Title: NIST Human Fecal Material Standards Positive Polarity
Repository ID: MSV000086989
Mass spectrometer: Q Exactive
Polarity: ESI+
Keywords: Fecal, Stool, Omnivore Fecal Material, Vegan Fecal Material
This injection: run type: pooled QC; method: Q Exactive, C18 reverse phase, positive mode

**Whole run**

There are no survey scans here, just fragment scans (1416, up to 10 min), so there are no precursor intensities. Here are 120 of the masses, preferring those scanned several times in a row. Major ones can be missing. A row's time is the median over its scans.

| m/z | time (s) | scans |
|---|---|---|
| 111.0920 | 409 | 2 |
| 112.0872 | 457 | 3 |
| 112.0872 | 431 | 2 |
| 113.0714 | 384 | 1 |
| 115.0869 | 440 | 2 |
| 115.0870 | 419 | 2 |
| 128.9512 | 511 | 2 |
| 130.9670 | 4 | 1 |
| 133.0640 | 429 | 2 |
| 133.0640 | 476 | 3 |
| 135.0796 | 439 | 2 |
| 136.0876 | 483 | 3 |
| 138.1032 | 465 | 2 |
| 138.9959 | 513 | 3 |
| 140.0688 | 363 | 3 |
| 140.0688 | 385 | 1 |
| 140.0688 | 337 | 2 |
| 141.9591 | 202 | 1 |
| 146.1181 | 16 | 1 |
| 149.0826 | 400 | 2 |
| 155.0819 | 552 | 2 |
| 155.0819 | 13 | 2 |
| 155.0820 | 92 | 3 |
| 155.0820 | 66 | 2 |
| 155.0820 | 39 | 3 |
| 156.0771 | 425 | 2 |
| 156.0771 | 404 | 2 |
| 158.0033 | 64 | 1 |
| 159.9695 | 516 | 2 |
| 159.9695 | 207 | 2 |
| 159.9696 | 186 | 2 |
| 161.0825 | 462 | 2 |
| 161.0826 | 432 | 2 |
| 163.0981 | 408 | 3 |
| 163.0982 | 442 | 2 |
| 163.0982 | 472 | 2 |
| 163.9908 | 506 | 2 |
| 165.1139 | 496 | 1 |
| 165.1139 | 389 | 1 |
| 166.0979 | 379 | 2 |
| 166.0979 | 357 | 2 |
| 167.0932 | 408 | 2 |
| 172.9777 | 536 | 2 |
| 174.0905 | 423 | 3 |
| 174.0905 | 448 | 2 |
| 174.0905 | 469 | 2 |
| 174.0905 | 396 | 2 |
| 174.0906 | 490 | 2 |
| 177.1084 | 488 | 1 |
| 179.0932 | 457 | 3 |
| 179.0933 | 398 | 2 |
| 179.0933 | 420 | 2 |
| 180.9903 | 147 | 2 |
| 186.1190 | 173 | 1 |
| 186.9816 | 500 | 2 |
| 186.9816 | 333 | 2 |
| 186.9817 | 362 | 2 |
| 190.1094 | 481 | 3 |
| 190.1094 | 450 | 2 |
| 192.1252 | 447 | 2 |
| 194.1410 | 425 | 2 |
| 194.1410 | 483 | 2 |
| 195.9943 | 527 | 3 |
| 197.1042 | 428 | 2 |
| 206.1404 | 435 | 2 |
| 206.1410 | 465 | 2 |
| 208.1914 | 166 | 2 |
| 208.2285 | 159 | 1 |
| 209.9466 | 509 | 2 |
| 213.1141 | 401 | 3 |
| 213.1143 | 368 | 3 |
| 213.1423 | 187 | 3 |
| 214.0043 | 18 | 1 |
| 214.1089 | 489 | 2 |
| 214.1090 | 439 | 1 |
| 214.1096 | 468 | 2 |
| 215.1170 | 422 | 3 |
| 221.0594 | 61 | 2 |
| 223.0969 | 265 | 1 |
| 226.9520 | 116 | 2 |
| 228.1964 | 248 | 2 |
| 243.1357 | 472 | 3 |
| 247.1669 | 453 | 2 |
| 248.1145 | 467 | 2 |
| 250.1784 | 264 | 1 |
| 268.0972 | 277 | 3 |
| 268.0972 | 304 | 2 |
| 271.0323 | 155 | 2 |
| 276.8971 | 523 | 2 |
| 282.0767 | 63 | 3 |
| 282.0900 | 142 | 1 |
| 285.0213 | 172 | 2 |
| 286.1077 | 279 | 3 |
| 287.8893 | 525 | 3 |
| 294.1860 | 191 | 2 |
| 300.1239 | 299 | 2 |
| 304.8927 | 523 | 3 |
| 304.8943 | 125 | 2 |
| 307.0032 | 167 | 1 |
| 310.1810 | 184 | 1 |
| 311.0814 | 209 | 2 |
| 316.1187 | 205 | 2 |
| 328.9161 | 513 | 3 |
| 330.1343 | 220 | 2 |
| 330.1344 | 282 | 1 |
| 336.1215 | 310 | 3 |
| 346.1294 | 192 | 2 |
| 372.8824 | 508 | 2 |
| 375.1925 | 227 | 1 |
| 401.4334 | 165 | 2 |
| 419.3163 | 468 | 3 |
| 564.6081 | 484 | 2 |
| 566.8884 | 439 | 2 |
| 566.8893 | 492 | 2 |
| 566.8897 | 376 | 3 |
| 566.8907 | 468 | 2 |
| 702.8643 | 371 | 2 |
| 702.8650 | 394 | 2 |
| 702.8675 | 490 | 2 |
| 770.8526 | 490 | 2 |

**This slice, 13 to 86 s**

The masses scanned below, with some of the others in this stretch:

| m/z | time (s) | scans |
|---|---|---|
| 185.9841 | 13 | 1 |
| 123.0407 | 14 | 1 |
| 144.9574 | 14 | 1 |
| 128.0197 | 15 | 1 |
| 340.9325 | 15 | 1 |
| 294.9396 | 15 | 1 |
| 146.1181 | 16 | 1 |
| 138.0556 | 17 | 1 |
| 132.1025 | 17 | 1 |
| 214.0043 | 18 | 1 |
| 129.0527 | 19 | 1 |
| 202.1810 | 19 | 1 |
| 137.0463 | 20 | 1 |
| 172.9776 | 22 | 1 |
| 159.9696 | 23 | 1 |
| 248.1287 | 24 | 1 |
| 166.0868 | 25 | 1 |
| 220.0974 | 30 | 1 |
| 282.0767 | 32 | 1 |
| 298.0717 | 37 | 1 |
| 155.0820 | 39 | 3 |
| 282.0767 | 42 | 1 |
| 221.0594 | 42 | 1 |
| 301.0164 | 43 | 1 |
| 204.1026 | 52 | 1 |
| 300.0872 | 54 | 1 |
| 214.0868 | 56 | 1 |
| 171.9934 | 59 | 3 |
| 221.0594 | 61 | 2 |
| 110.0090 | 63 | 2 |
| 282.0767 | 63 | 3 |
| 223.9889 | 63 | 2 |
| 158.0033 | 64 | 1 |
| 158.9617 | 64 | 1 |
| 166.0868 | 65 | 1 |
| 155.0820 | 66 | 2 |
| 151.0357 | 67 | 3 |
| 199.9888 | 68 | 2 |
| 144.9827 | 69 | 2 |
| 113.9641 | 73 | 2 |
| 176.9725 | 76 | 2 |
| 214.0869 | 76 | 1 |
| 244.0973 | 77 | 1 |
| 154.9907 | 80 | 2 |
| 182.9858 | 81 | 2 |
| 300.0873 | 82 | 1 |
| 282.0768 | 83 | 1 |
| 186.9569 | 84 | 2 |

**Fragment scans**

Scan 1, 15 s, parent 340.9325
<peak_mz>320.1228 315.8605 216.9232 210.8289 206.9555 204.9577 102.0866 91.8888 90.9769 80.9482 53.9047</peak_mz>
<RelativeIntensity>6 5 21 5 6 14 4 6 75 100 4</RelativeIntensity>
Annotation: Likely inorganic or metal-containing ion.

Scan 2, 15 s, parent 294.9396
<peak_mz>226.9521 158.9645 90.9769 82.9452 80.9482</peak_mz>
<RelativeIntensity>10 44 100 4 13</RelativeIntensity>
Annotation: Likely salt cluster ion.

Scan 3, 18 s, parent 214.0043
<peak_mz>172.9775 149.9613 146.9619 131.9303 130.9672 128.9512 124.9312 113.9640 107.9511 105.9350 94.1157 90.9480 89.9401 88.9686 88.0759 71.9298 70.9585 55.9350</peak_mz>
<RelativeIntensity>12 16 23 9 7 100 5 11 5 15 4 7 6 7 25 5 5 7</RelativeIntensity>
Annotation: Likely inorganic or metal-containing ion.

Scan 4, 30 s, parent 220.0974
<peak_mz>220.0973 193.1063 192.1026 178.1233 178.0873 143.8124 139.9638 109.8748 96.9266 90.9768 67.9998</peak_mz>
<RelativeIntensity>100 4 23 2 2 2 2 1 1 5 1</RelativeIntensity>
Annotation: Composition C12H14NO3+; not identified further. Another ion of the same compound would help confirm this.
Annotated peaks:
220.0973 precursor
192.1026 C11H14NO2+
178.0873 C10H12NO2+

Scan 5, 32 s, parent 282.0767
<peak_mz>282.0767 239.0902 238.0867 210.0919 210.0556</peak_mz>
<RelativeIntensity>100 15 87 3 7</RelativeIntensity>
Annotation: Ion C16H12NO4+, likely [M+H]+ of C16H11NO4; structure open.
Annotated peaks:
282.0767 precursor
238.0867 C15H12NO2+
210.0556 C13H8NO2+

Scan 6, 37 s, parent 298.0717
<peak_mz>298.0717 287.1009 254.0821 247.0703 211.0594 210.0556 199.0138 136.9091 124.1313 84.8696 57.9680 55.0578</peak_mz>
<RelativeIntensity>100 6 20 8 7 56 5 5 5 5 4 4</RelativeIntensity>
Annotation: Ion formula probably C16H12NO5+.
Candidates for C16H11NO5 [M+H]+, with the chance of each:
COC(=O)c1ccc(C=C2N=C(c3ccco3)OC2=O)cc1, p=0.12
none of these, p=0.88
Annotated peaks:
298.0717 precursor
254.0821 C15H12NO3+
210.0556 C13H8NO2+

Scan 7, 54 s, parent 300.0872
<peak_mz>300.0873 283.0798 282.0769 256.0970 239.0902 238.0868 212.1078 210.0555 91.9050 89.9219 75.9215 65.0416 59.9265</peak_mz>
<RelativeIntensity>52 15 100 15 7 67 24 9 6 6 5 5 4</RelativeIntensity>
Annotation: Ion C16H14NO5+, likely [M+H]+ of C16H13NO5; structure open.
Annotated peaks:
300.0873 precursor
282.0769 C16H12NO4+
256.0970 C15H14NO3+
238.0868 C15H12NO2+
212.1078 C14H14NO+
210.0555 C13H8NO2+

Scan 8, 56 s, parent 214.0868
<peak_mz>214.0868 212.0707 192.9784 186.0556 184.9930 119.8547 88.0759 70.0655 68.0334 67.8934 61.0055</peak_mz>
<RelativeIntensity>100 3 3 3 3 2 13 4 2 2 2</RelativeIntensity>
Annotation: Ion C13H12NO2+, likely [M+H]+ of C13H11NO2; structure open.

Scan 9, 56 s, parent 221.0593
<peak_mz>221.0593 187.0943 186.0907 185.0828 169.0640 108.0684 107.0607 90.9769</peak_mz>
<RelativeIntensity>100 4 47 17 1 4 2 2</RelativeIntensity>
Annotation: Ion C10H10ClN4+, likely [M+H]+ of C10H9ClN4; structure open.
Candidates for C10H9ClN4 [M+H]+, with the chance of each:
4-N-(5-chloropyrimidin-2-yl)benzene-1,4-diamine, Nc1ccc(Nc2ncc(Cl)cn2)cc1, p=0.27
Nc1ccc(Nc2nccc(Cl)n2)cc1 (in silico), p=0.12
4-N-(6-chloropyridazin-3-yl)benzene-1,4-diamine, Nc1ccc(Nc2ccc(Cl)nn2)cc1, p=0.03
none of these, p=0.58
Annotated peaks:
221.0593 precursor
186.0907 C10H10N4+•
185.0828 C10H9N4+

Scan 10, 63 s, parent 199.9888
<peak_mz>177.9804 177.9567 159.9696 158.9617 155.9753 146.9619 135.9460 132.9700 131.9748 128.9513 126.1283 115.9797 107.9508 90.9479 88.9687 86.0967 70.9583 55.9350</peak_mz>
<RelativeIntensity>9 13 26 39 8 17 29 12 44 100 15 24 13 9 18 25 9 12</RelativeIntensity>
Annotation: Likely inorganic or metal-containing ion.

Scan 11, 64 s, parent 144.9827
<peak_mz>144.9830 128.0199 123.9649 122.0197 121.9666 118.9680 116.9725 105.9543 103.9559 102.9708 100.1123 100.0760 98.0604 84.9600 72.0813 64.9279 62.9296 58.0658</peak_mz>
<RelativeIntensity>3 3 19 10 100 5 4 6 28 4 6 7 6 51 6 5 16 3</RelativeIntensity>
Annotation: Likely inorganic or metal-containing ion.

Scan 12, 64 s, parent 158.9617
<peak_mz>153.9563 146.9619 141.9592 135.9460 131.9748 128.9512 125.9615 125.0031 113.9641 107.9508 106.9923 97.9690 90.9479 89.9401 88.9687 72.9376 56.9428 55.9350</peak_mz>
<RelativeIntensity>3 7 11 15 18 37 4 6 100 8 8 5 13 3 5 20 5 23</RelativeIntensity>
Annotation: Likely salt cluster ion.

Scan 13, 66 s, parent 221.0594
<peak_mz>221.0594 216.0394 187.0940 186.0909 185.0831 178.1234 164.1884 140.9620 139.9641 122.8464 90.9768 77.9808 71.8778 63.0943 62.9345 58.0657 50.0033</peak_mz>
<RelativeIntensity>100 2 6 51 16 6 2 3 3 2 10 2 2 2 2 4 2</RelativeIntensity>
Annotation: Ion C10H10ClN4+, likely [M+H]+ of C10H9ClN4; structure open. This scan alone may not settle the call.
Candidates for C10H9ClN4 [M+H]+, with the chance of each:
4-N-(5-chloropyrimidin-2-yl)benzene-1,4-diamine, Nc1ccc(Nc2ncc(Cl)cn2)cc1, p=0.24
Nc1ccc(Nc2nccc(Cl)n2)cc1 (in silico), p=0.11
4-N-(6-chloropyridazin-3-yl)benzene-1,4-diamine, Nc1ccc(Nc2ccc(Cl)nn2)cc1, p=0.03
none of these, p=0.62
Annotated peaks:
221.0594 precursor
186.0909 C10H10N4+•
185.0831 C10H9N4+

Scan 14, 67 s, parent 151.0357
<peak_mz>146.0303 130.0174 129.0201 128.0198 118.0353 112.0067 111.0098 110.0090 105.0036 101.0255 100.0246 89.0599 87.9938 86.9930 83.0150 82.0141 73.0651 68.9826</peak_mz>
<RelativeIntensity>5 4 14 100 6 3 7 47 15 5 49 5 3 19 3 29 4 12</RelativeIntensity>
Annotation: Probably not a sample metabolite as such: magnesium adduct ion, MgC5H7N2O2+.

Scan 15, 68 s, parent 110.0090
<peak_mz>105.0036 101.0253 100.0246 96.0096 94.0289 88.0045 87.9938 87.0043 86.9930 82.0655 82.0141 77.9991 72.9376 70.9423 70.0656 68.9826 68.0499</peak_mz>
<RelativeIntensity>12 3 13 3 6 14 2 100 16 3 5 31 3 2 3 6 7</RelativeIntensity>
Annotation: Probably not a sample metabolite as such: magnesium adduct ion, MgC3H4NO2+.

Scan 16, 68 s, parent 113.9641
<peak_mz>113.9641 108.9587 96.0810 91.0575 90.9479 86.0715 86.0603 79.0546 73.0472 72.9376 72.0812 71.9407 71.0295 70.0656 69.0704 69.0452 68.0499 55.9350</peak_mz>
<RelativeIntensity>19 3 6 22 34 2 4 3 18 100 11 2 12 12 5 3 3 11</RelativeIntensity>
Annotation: Probably not a sample metabolite as such: iron adduct ion, FeC2H4NO+.

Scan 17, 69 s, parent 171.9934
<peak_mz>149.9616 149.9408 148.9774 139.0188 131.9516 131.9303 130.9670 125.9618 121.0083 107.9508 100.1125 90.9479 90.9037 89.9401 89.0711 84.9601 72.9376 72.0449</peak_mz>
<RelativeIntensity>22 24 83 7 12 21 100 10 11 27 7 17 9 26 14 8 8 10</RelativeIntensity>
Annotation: Likely inorganic or metal-containing ion.

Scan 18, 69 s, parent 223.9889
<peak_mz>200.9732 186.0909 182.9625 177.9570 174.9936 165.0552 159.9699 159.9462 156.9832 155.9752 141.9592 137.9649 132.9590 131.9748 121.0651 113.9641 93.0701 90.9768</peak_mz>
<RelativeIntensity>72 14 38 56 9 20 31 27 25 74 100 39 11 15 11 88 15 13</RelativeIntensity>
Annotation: Likely inorganic or metal-containing ion.

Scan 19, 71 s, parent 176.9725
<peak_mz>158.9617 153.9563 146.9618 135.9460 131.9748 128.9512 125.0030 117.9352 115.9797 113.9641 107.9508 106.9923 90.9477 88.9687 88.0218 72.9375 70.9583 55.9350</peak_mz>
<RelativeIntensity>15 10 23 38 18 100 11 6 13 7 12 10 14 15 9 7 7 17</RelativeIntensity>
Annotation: Likely inorganic or metal-containing ion.

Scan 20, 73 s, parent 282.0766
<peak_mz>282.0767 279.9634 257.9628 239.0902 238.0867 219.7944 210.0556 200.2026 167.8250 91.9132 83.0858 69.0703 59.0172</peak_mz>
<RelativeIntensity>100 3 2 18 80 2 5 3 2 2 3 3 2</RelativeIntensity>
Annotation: Ion C16H12NO4+, likely [M+H]+ of C16H11NO4; structure open. This scan alone may not settle the call.
Annotated peaks:
282.0767 precursor
238.0867 C15H12NO2+
210.0556 C13H8NO2+

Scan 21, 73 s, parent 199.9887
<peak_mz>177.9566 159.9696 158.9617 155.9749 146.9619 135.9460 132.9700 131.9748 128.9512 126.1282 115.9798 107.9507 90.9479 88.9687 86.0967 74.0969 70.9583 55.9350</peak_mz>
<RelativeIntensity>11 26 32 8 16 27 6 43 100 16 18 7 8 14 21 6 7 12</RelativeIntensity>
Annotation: Likely inorganic or metal-containing ion.

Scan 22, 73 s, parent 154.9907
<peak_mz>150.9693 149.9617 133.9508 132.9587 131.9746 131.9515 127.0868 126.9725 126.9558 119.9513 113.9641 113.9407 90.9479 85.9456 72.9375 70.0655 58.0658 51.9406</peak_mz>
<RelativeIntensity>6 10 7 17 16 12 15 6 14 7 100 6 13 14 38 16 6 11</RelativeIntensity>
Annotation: Likely inorganic or metal-containing ion.

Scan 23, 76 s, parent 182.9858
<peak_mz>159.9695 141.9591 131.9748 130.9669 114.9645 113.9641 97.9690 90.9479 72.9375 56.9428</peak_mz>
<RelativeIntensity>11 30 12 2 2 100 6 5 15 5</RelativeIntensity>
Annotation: Likely inorganic or metal-containing ion.

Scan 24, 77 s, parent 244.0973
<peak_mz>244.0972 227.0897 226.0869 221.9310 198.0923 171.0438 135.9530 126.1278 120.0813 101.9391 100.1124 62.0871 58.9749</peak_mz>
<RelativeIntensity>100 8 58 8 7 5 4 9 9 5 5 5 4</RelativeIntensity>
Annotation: Ion C14H14NO3+, likely [M+H]+ of C14H13NO3; structure open.
Annotated peaks:
244.0972 precursor
226.0869 C14H12NO2+
198.0923 C13H12NO+
171.0438 C11H7O2+
120.0813 C8H10N+

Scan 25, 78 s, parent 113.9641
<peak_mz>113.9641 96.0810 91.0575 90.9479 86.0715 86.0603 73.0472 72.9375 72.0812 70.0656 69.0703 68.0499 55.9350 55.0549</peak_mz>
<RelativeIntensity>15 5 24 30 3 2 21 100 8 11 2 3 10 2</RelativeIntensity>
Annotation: Probably not a sample metabolite as such: iron adduct ion, FeC2H4NO+.

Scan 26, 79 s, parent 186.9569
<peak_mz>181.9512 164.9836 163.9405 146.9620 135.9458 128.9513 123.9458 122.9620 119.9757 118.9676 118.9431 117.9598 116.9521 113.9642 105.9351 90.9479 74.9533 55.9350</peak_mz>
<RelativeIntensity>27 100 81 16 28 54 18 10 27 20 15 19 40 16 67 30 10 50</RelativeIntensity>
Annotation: Likely inorganic or metal-containing ion.

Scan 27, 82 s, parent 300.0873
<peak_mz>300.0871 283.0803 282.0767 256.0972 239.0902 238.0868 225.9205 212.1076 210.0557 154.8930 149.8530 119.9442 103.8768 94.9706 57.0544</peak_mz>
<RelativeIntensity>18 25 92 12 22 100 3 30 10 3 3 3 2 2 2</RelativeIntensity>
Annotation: Ion C16H14NO5+, likely [M+H]+ of C16H13NO5; structure open.
Annotated peaks:
300.0871 precursor
282.0767 C16H12NO4+
256.0972 C15H14NO3+
238.0868 C15H12NO2+
212.1076 C14H14NO+
210.0557 C13H8NO2+

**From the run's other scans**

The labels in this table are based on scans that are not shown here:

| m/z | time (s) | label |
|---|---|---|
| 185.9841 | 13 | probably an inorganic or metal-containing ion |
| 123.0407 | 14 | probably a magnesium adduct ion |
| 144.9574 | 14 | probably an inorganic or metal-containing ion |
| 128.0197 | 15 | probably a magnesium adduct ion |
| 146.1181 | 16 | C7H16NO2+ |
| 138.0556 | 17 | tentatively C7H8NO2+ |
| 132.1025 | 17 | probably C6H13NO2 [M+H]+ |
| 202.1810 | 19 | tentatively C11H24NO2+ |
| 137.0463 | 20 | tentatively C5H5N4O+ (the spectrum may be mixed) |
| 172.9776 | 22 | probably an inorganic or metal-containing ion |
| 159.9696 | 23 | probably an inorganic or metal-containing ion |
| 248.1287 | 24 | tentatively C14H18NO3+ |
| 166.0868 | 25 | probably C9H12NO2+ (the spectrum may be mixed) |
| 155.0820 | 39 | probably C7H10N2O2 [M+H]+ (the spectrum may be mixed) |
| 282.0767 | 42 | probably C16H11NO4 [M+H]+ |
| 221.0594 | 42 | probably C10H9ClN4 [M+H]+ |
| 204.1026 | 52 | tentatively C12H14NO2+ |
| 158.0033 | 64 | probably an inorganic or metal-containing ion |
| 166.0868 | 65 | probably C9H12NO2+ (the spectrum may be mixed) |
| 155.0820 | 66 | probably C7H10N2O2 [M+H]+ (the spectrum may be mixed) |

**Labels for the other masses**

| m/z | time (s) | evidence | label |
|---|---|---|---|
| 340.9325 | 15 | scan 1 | probably an inorganic or metal-containing ion |
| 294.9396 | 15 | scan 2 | probably a salt cluster ion |
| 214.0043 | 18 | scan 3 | probably an inorganic or metal-containing ion |
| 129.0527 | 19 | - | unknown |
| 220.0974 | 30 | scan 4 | probably C12H14NO3+ |
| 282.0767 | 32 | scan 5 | probably C16H11NO4 [M+H]+ |
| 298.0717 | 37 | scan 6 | tentatively C16H12NO5+ |
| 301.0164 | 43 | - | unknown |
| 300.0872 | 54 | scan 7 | probably C16H13NO5 [M+H]+ |
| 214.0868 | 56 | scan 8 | probably C13H11NO2 [M+H]+ |
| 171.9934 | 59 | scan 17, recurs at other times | probably an inorganic or metal-containing ion (perhaps background, or a peak's tail) |
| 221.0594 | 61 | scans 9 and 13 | probably C10H9ClN4 [M+H]+ |
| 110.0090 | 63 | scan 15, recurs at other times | probably a magnesium adduct ion (perhaps background, or a peak's tail) |
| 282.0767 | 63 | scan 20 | probably C16H11NO4 [M+H]+ |
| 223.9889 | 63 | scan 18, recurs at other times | probably an inorganic or metal-containing ion (perhaps background, or a peak's tail) |
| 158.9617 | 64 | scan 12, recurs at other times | probably a salt cluster ion (perhaps background, or a peak's tail) |
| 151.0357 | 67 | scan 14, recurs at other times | probably a magnesium adduct ion (perhaps background, or a peak's tail) |
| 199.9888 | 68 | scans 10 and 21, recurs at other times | probably an inorganic or metal-containing ion (perhaps background, or a peak's tail) |
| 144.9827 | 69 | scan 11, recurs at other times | probably an inorganic or metal-containing ion (perhaps background, or a peak's tail) |
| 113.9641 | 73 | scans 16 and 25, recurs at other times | probably an iron adduct ion (perhaps background, or a peak's tail) |
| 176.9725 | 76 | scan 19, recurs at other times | probably an inorganic or metal-containing ion (perhaps background, or a peak's tail) |
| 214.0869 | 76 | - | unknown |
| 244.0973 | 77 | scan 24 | probably C14H13NO3 [M+H]+ |
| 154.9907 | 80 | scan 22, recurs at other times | probably an inorganic or metal-containing ion (perhaps background, or a peak's tail) |
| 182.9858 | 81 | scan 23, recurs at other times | probably an inorganic or metal-containing ion (perhaps background, or a peak's tail) |
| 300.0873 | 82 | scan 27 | probably C16H13NO5 [M+H]+ |
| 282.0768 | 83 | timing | probably [M+H-H2O]+ of the molecule that gives 300.0873 (C16H13NO5) |
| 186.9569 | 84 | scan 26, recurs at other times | probably an inorganic or metal-containing ion (perhaps background, or a peak's tail) |

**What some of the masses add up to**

- At 82 s, 2 masses probably come from one molecule, C16H13NO5: 300.0873 [M+H]+ and 282.0768 [M+H-H2O]+.